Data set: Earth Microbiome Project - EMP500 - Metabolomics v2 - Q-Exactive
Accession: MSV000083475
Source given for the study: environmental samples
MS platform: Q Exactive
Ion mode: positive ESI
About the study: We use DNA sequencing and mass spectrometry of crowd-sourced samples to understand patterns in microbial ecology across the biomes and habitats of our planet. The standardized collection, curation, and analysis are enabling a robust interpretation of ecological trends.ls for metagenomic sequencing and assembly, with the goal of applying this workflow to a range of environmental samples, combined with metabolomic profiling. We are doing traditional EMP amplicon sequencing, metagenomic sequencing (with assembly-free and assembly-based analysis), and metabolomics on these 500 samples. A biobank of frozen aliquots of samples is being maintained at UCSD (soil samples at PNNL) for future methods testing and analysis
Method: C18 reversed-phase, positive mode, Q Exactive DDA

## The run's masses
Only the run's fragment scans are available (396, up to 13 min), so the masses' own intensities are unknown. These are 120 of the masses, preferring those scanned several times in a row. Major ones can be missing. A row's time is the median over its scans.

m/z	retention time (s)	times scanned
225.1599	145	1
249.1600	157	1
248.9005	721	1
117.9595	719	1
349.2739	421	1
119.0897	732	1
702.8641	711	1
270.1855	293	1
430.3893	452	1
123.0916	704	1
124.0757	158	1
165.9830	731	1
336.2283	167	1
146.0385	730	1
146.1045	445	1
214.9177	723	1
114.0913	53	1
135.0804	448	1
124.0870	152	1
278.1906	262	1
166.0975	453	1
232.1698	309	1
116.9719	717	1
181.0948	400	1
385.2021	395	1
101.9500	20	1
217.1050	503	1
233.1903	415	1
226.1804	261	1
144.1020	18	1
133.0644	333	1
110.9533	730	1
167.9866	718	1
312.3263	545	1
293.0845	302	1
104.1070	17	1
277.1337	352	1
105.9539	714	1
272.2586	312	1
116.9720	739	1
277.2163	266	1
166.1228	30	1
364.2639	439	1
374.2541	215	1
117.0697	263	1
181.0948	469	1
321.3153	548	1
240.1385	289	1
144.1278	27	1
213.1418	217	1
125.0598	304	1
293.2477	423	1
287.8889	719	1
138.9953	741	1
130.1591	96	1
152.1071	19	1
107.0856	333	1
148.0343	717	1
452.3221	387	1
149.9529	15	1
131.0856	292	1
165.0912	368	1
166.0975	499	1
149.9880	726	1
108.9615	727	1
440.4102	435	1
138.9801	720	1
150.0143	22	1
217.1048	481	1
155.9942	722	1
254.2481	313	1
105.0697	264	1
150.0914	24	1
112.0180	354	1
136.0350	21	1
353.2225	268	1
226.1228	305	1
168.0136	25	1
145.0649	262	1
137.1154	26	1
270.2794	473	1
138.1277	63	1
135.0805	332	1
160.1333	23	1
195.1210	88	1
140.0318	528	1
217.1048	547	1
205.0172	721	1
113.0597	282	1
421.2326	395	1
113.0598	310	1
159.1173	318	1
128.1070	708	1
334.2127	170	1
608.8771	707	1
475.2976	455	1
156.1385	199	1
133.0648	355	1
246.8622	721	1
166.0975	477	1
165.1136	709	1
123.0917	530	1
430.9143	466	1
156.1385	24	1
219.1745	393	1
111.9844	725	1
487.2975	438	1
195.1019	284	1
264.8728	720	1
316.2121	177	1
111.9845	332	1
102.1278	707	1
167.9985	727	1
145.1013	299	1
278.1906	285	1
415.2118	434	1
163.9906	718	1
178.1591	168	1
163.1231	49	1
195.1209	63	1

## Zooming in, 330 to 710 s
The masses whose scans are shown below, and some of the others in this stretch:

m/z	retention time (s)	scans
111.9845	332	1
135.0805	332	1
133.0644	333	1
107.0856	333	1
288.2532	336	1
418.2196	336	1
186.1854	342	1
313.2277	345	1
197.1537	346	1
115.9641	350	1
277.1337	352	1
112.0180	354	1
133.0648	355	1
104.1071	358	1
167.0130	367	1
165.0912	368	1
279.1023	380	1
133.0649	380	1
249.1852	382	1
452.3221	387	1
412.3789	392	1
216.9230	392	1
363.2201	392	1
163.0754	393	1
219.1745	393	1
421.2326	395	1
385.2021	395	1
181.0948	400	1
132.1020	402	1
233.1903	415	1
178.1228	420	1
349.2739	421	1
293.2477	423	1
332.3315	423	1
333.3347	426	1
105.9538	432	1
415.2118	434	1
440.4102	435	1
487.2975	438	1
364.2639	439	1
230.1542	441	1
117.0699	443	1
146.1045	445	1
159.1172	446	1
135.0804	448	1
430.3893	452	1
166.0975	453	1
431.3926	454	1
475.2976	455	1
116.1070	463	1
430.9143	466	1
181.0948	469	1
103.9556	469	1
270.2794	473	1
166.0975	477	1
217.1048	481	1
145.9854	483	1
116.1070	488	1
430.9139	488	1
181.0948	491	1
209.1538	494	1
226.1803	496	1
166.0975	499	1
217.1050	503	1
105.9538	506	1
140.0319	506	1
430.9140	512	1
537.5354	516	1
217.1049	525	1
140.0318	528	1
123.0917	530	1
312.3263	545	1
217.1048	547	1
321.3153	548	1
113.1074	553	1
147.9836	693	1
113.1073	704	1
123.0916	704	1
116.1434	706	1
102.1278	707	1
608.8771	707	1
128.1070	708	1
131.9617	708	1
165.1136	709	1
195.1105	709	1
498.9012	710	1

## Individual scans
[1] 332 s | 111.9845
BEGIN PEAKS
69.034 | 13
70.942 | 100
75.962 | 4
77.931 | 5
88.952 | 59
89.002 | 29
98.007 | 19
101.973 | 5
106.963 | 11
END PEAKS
Reads as inorganic or metal-containing ion.

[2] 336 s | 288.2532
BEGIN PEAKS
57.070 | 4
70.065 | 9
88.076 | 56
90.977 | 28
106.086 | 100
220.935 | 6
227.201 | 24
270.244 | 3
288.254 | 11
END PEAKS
Neutral formula C16H33NO3 ([M+H]+); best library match Lauryl diethanolamide, SMILES CCCCCCCCCCCC(=O)N(CCO)CCO. Chain, branch and double-bond positions are not determined. (Lipids and lipid-like molecules > Fatty Acyls).
Peaks:
  57.070 C4H9+
  70.065 C4H8N+
  88.076 C4H10NO+
  106.086 C4H12NO2+
  227.201 C14H27O2+
  288.254 precursor

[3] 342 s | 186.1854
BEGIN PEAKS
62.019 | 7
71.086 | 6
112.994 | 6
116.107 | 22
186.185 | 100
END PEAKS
Ion C11H24NO+, likely [M+H]+ of C11H23NO; structure open.
Peaks:
  71.086 C5H11+
  116.107 C6H14NO+
  186.185 precursor
Chance of each structure for C11H23NO [M+H]+:
  N-(3-methylbutyl)hexanamide, CCCCCC(=O)NCCC(C)C (in silico) (0.10)
  something else (0.90)

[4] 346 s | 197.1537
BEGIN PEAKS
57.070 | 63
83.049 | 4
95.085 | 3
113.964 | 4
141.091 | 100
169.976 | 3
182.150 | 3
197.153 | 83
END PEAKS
Ion C12H21O2+, likely [M+H]+ of C12H20O2; structure open.
Peaks:
  57.070 C4H9+
  83.049 C5H7O+
  141.091 C8H13O2+
  197.153 precursor
Chance of each structure for C12H20O2 [M+H]+:
  2-tert-butyl-5,5-dimethylcyclohexane-1,3-dione, CC1(C)CC(=O)C(C(C)(C)C)C(=O)C1 (0.44)
  5,5-dimethyl-3-(2-methylpropoxy)cyclohex-2-en-1-one, CC(C)COC1=CC(=O)CC(C)(C)C1 (0.06)
  something else (0.50)

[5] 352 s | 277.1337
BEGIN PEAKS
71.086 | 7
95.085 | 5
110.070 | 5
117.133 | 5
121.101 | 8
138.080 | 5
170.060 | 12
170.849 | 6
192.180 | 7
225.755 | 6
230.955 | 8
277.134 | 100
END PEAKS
Ion formula probably C18H17N2O+.

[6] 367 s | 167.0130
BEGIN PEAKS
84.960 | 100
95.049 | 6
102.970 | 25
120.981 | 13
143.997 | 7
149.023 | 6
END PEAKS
Reads as inorganic or metal-containing ion.

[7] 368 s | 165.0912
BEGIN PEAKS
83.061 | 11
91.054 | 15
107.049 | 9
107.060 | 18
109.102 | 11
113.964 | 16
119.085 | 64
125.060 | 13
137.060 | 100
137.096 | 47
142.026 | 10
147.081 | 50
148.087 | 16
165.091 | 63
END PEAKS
Ion C10H13O2+, likely [M+H]+ of C10H12O2; structure open.
Peaks:
  91.054 C7H7+
  107.049 C7H7O+
  109.102 C8H13+
  119.085 C9H11+
  125.060 C7H9O2+
  137.060 C8H9O2+
  137.096 C9H13O+
  147.081 C10H11O+
  165.091 precursor
Chance of each structure for C10H12O2 [M+H]+:
  Thymoquinone, CC1=CC(=O)C(C(C)C)=CC1=O (0.26)
  3-methyl-6-propan-2-ylcyclohexa-3,5-diene-1,2-dione, CC1=CC=C(C(C)C)C(=O)C1=O (0.09)
  2-methyl-6-propan-2-ylcyclohexa-2,5-diene-1,4-dione, CC1=CC(=O)C=C(C(C)C)C1=O (0.07)
  2-ethylidene-4-propan-2-ylcyclopent-4-ene-1,3-dione, CC=C1C(=O)C=C(C(C)C)C1=O (0.05)
  2,6-dimethyl-2,3-dihydro-1-benzofuran-4-ol, Cc1cc(O)c2c(c1)OC(C)C2 (0.04)
  something else (0.49)

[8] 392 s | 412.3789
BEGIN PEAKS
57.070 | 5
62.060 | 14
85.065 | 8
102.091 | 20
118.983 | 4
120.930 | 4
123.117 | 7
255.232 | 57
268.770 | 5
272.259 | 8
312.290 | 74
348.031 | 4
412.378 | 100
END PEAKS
Ion C25H50NO3+, likely [M+H]+ of C25H49NO3; structure open.
Peaks:
  57.070 C4H9+
  62.060 C2H8NO+
  85.065 C5H9O+
  102.091 C5H12NO+
  123.117 C9H15+
  255.232 C16H31O2+
  272.259 C16H34NO2+
  312.290 C19H38NO2+
  412.378 precursor
Chance of each structure for C25H49NO3 [M+H]+:
  CCCCCCCCCCCCCC(=O)OCCN1C(C)(C)CC(O)CC1(C)C (in silico) (0.18)
  something else (0.82)

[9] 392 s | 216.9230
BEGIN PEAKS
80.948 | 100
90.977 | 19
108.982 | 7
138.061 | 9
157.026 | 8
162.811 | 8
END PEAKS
Likely salt cluster ion: C2H2O4ClNa4+.

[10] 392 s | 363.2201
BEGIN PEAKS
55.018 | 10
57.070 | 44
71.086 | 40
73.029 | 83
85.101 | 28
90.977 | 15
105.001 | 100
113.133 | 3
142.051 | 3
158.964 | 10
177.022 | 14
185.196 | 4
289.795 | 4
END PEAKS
Ion formula probably C18H35O5S+.
Peaks:
  55.018 C3H3O+
  57.070 C4H9+
  71.086 C5H11+
  73.029 C3H5O2+
  85.101 C6H13+
  105.001 C3H5O2S+
  177.022 C6H9O4S+
Chance of each structure for C18H34O5S [M+H]+:
  CCCCCCCCCCCCOC(=O)CCS(=O)CCC(=O)O (in silico) (0.17)
  something else (0.83)

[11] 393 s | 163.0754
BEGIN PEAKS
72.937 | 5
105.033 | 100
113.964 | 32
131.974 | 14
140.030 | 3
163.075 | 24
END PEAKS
Composition C10H11O2+; not identified further.
Peaks:
  105.033 C7H5O+
  163.075 precursor

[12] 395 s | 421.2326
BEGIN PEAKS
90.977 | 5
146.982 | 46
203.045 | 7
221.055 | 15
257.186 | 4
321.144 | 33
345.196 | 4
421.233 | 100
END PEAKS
Ion C18H39NaO7P+, likely [M+Na]+ of C18H39O7P; structure open. Class: Organic phosphoric acids and derivatives.
Peaks:
  146.982 C2H5NaO4P+
  203.045 C6H13NaO4P+
  221.055 C6H15NaO5P+
  321.144 C12H27NaO6P+
  421.233 precursor
Chance of each structure for C18H39O7P [M+Na]+:
  Tri(butoxyethyl)phosphate, CCCCOCCOP(=O)(OCCOCCCC)OCCOCCCC (0.17)
  something else (0.83)

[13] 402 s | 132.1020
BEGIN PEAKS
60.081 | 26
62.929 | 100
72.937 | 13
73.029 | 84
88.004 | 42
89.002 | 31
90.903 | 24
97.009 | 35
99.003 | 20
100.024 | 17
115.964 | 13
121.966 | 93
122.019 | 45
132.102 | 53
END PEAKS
Composition C6H14NO2+; not identified further. Much of the strong signal is not assigned to this ion.

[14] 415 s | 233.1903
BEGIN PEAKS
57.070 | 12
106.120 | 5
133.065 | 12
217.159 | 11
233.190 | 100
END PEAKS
Ion C16H25O+, likely [M+H]+ of C16H24O; structure open.
Peaks:
  57.070 C4H9+
  133.065 C9H9O+
  217.159 C15H21O+
  233.190 precursor

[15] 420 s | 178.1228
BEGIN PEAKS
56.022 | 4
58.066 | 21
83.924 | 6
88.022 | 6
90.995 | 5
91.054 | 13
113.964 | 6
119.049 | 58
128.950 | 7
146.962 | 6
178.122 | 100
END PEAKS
Composition C11H16NO+; not identified further. A better scan would help confirm this.
Peaks:
  58.066 C3H8N+
  91.054 C7H7+
  119.049 C8H7O+
  178.122 precursor
Chance of each structure for C11H16NO [M]+:
  (2-formylphenyl)methyl-trimethylazanium, C[N+](C)(C)Cc1ccccc1C=O (0.25)
  trimethyl(phenacyl)azanium, C[N+](C)(C)CC(=O)c1ccccc1 (0.15)
  (3-formylphenyl)methyl-trimethylazanium, C[N+](C)(C)Cc1cccc(C=O)c1 (0.09)
  (4-formylphenyl)methyl-trimethylazanium, C[N+](C)(C)Cc1ccc(C=O)cc1 (0.06)
  something else (0.45)

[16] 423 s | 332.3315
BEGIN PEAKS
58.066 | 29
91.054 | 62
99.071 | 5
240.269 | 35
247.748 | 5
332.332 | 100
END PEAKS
[M]+ of C23H42N: Benzyl-dimethyl-tetradecylammonium, CCCCCCCCCCCCCC[N+](C)(C)Cc1ccccc1, or an isomer much like it. Class: Benzene and substituted derivatives.
Peaks:
  58.066 C3H8N+
  91.054 C7H7+
  240.269 C16H34N+
  332.332 precursor

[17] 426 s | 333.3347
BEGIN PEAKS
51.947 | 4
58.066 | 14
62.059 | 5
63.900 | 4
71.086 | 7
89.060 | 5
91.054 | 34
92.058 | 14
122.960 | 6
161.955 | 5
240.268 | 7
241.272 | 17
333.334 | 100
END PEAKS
Likely Benzyl-dimethyl-tetradecylammonium, CCCCCCCCCCCCCC[N+](C)(C)Cc1ccccc1 or a close isomer (C23H42N, [M]+). The selected precursor is its M+1 isotope peak.

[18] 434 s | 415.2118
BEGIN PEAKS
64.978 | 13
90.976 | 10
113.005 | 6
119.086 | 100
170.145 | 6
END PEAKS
Ion formula probably C24H31O6+.
Peaks:
  119.086 C9H11+

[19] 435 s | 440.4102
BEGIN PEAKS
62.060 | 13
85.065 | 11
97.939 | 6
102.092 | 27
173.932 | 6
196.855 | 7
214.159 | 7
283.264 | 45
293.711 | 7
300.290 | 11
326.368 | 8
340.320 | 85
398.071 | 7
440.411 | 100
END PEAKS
Ion C27H54NO3+, likely [M+H]+ of C27H53NO3; structure open.
Peaks:
  62.060 C2H8NO+
  85.065 C5H9O+
  102.092 C5H12NO+
  283.264 C18H35O2+
  300.290 C18H38NO2+
  340.320 C21H42NO2+
  440.411 precursor
Chance of each structure for C27H53NO3 [M+H]+:
  CCCCCCCCCCCCCCCC(=O)OCCN1C(C)(C)CC(O)CC1(C)C (in silico) (0.20)
  something else (0.80)

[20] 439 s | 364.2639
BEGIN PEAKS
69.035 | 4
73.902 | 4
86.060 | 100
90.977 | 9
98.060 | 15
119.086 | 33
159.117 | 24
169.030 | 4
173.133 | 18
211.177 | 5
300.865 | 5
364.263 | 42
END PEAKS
Composition C25H34NO+; not identified further.
Peaks:
  86.060 C4H8NO+
  98.060 C5H8NO+
  119.086 C9H11+
  159.117 C12H15+
  173.133 C13H17+
  364.263 precursor

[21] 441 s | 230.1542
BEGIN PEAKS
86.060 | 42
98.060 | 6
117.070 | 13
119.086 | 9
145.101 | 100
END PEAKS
Composition C15H20NO+; not identified further.
Peaks:
  86.060 C4H8NO+
  98.060 C5H8NO+
  117.070 C9H9+
  119.086 C9H11+
  145.101 C11H13+

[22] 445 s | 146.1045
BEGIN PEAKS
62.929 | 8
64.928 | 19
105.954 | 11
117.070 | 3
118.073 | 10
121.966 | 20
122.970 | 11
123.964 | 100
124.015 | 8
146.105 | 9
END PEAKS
Ion formula probably C11H13+. The selected precursor is its M+1 isotope peak.

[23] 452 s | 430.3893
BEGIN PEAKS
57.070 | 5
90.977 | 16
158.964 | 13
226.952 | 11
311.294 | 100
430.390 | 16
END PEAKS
Tentatively bis(2-hydroxyethyl)-methyl-(2-octadecanoyloxyethyl)azanium, CCCCCCCCCCCCCCCCCC(=O)OCC[N+](C)(CCO)CCO or a related isomer (C25H52NO4, [M]+). A better scan would help confirm this.
Peaks:
  57.070 C4H9+
  311.294 C20H39O2+
  430.390 precursor

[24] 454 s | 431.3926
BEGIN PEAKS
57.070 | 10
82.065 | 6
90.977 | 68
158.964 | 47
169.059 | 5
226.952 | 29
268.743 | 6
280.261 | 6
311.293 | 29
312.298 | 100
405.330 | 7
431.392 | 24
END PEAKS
Ion formula probably C25H52NO4+. The selected precursor is its M+1 isotope peak.

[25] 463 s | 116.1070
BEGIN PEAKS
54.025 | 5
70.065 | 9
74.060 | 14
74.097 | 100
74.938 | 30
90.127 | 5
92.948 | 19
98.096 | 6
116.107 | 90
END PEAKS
Composition C6H14NO+; not identified further.
Peaks:
  70.065 C4H8N+
  74.060 C3H8NO+
  74.097 C4H12N+
  98.096 C6H12N+
  116.107 precursor

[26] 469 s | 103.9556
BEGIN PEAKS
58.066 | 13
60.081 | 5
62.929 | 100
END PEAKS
No annotation.

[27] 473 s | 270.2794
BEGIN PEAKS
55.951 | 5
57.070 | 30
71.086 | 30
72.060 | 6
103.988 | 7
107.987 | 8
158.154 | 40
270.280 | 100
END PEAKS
Ion C17H36NO+, likely [M+H]+ of C17H35NO; structure open.
Peaks:
  57.070 C4H9+
  71.086 C5H11+
  158.154 C9H20NO+
  270.280 precursor
Chance of each structure for C17H35NO [M+H]+:
  N,N-bis(2-ethylhexyl)formamide, CCCCC(CC)CN(C=O)CC(CC)CCCC (0.28)
  N,N-dioctylformamide, CCCCCCCCN(C=O)CCCCCCCC (0.06)
  N-octylnonanamide, CCCCCCCCNC(=O)CCCCCCCC (0.04)
  something else (0.62)

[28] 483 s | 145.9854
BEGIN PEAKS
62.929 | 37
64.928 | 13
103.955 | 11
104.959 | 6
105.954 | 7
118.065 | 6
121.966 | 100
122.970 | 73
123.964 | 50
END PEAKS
Reads as inorganic or metal-containing ion.

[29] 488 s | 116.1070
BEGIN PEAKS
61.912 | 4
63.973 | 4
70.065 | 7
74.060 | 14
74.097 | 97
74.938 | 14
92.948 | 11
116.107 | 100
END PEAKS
Composition C6H14NO+; not identified further.
Peaks:
  70.065 C4H8N+
  74.060 C3H8NO+
  74.097 C4H12N+
  116.107 precursor

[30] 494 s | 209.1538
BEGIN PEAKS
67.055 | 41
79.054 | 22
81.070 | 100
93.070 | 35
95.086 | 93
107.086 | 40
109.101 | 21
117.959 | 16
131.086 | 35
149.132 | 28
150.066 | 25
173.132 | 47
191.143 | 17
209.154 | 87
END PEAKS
Composition C13H21O2+; not identified further.
Peaks:
  67.055 C5H7+
  79.054 C6H7+
  81.070 C6H9+
  93.070 C7H9+
  95.086 C7H11+
  107.086 C8H11+
  109.101 C8H13+
  131.086 C10H11+
  149.132 C11H17+
  173.132 C13H17+
  191.143 C13H19O+
  209.154 precursor

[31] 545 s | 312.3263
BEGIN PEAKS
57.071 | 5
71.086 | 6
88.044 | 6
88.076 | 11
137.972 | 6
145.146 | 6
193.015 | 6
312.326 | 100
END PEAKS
Composition C20H42NO+; not identified further.
Peaks:
  57.071 C4H9+
  71.086 C5H11+
  88.076 C4H10NO+
  312.326 precursor
Chance of each structure for C20H41NO [M+H]+:
  4-hexadecylmorpholine, CCCCCCCCCCCCCCCCN1CCOCC1 (0.26)
  Icosanamide, CCCCCCCCCCCCCCCCCCCC(N)=O (0.11)
  something else (0.63)

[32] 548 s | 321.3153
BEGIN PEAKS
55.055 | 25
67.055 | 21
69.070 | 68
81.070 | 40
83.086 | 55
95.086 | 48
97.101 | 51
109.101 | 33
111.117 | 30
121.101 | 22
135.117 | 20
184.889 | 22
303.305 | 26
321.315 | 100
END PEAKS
Composition C22H41O+; not identified further. Class: Fatty Acyls.
Peaks:
  55.055 C4H7+
  67.055 C5H7+
  69.070 C5H9+
  81.070 C6H9+
  83.086 C6H11+
  95.086 C7H11+
  97.101 C7H13+
  109.101 C8H13+
  111.117 C8H15+
  121.101 C9H13+
  135.117 C10H15+
  303.305 C22H39+
  321.315 precursor

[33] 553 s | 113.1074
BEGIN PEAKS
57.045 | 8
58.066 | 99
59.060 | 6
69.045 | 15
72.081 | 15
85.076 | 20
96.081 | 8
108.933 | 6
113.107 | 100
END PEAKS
Ion C6H13N2+, likely [M+H]+ of C6H12N2; structure open. Class: Organonitrogen compounds.
Peaks:
  57.045 C2H5N2+
  58.066 C3H8N+
  59.060 C2H7N2+
  69.045 C3H5N2+
  72.081 C4H10N+
  85.076 C4H9N2+
  96.081 C6H10N+
  113.107 precursor
Chance of each structure for C6H13N2 [M]+:
  cyanomethyl-ethyl-dimethylazanium, CC[N+](C)(C)CC#N (0.15)
  something else (0.85)

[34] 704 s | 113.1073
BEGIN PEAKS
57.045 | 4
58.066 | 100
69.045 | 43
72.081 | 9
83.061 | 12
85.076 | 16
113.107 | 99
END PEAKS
Ion C6H13N2+, likely [M+H]+ of C6H12N2; structure open. Class: Organonitrogen compounds.
Peaks:
  58.066 C3H8N+
  69.045 C3H5N2+
  72.081 C4H10N+
  83.061 C4H7N2+
  85.076 C4H9N2+
  113.107 precursor
Chance of each structure for C6H13N2 [M]+:
  cyanomethyl-ethyl-dimethylazanium, CC[N+](C)(C)CC#N (0.15)
  something else (0.85)

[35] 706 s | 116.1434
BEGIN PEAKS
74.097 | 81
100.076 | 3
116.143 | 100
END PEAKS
Ion C7H18N+, likely [M+H]+ of C7H17N; structure open.
Peaks:
  74.097 C4H12N+
  116.143 precursor

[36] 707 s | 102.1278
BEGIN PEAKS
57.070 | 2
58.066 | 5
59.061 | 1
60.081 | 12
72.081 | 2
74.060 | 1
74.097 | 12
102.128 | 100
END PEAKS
Composition C6H16N+; not identified further. Class: Organonitrogen compounds.
Peaks:
  57.070 C4H9+
  58.066 C3H8N+
  60.081 C3H10N+
  72.081 C4H10N+
  74.097 C4H12N+
  102.128 precursor

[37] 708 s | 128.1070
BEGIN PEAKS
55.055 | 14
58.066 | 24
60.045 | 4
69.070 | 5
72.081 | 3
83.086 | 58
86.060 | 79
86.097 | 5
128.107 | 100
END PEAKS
Ion C7H14NO+, likely [M+H]+ of C7H13NO; structure open.
Peaks:
  55.055 C4H7+
  58.066 C3H8N+
  60.045 C2H6NO+
  69.070 C5H9+
  83.086 C6H11+
  86.060 C4H8NO+
  86.097 C5H12N+
  128.107 precursor

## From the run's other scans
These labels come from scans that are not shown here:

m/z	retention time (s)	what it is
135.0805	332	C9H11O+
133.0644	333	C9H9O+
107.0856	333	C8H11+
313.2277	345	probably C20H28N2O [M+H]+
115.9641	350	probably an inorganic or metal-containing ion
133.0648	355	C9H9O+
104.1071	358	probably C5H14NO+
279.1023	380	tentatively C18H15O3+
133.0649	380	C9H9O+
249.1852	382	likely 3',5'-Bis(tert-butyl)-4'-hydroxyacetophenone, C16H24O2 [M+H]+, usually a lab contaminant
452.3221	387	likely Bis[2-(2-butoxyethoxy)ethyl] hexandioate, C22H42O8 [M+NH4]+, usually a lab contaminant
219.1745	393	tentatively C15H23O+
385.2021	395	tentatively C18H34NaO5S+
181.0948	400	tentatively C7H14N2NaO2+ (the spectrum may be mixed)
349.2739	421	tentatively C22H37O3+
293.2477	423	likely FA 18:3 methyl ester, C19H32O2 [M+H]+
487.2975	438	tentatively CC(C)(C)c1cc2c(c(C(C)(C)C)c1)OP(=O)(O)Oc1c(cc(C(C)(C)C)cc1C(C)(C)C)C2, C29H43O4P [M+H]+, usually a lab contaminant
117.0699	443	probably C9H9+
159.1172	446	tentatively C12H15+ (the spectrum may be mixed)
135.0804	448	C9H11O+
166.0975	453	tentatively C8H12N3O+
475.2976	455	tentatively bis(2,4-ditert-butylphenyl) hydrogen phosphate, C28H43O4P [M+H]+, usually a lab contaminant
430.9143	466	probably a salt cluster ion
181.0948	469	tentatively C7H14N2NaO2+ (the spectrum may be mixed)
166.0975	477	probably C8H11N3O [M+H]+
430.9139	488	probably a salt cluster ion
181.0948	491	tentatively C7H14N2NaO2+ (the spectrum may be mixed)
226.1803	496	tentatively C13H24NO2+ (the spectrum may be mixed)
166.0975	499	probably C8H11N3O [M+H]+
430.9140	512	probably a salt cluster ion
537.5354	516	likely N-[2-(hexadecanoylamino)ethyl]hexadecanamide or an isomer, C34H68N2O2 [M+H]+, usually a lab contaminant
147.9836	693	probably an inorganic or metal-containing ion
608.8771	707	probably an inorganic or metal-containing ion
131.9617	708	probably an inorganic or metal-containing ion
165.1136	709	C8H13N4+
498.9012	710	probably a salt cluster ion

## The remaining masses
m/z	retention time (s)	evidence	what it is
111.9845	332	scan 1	probably an inorganic or metal-containing ion
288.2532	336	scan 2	putatively Lauryl diethanolamide or an isomer, C16H33NO3 [M+H]+, usually a lab contaminant
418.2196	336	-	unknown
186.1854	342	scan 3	probably C11H23NO [M+H]+
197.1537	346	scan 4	probably C12H20O2 [M+H]+
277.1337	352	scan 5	tentatively C18H17N2O+
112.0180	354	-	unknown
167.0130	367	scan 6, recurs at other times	probably an inorganic or metal-containing ion (perhaps background, or a peak's tail)
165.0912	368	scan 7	probably C10H12O2 [M+H]+
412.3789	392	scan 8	probably C25H49NO3 [M+H]+
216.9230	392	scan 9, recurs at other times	probably a salt cluster ion (perhaps background, or a peak's tail)
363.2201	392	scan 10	tentatively C18H35O5S+
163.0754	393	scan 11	C10H11O2+
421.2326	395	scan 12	probably C18H39O7P [M+Na]+
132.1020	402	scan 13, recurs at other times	probably C6H14NO2+ (the spectrum may be mixed) (perhaps background, or a peak's tail)
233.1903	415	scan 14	probably C16H24O [M+H]+
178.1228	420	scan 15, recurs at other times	probably C11H16NO+ (perhaps background, or a peak's tail)
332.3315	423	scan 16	Benzyl-dimethyl-tetradecylammonium or an isomer, C23H42N [M]+, usually a lab contaminant
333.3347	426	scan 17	perhaps an isotope peak of C23H42N+
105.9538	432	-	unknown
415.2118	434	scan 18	tentatively C24H31O6+
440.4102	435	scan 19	probably C27H53NO3 [M+H]+
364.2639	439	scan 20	C25H34NO+
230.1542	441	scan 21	C15H20NO+
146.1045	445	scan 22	perhaps an isotope peak of C11H13+
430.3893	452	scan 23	tentatively bis(2-hydroxyethyl)-methyl-(2-octadecanoyloxyethyl)azanium or an isomer, C25H52NO4 [M]+, usually a lab contaminant
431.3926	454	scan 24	perhaps an isotope peak of C25H52NO4+
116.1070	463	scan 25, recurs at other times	C6H14NO+ (perhaps background, or a peak's tail)
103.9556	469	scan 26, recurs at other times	unknown (perhaps background, or a peak's tail)
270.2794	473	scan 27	probably C17H35NO [M+H]+
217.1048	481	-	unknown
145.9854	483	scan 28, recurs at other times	probably an inorganic or metal-containing ion (perhaps background, or a peak's tail)
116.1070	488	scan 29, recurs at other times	C6H14NO+ (perhaps background, or a peak's tail)
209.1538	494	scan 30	C13H21O2+
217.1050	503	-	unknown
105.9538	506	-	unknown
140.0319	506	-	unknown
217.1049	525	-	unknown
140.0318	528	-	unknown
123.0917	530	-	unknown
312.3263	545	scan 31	C20H42NO+
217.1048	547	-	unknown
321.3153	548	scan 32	C22H41O+
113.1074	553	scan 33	probably C6H12N2 [M+H]+
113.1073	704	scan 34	probably C6H12N2 [M+H]+
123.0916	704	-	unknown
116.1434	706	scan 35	probably C7H17N [M+H]+
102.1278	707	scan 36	C6H16N+
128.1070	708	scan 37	probably C7H13NO [M+H]+
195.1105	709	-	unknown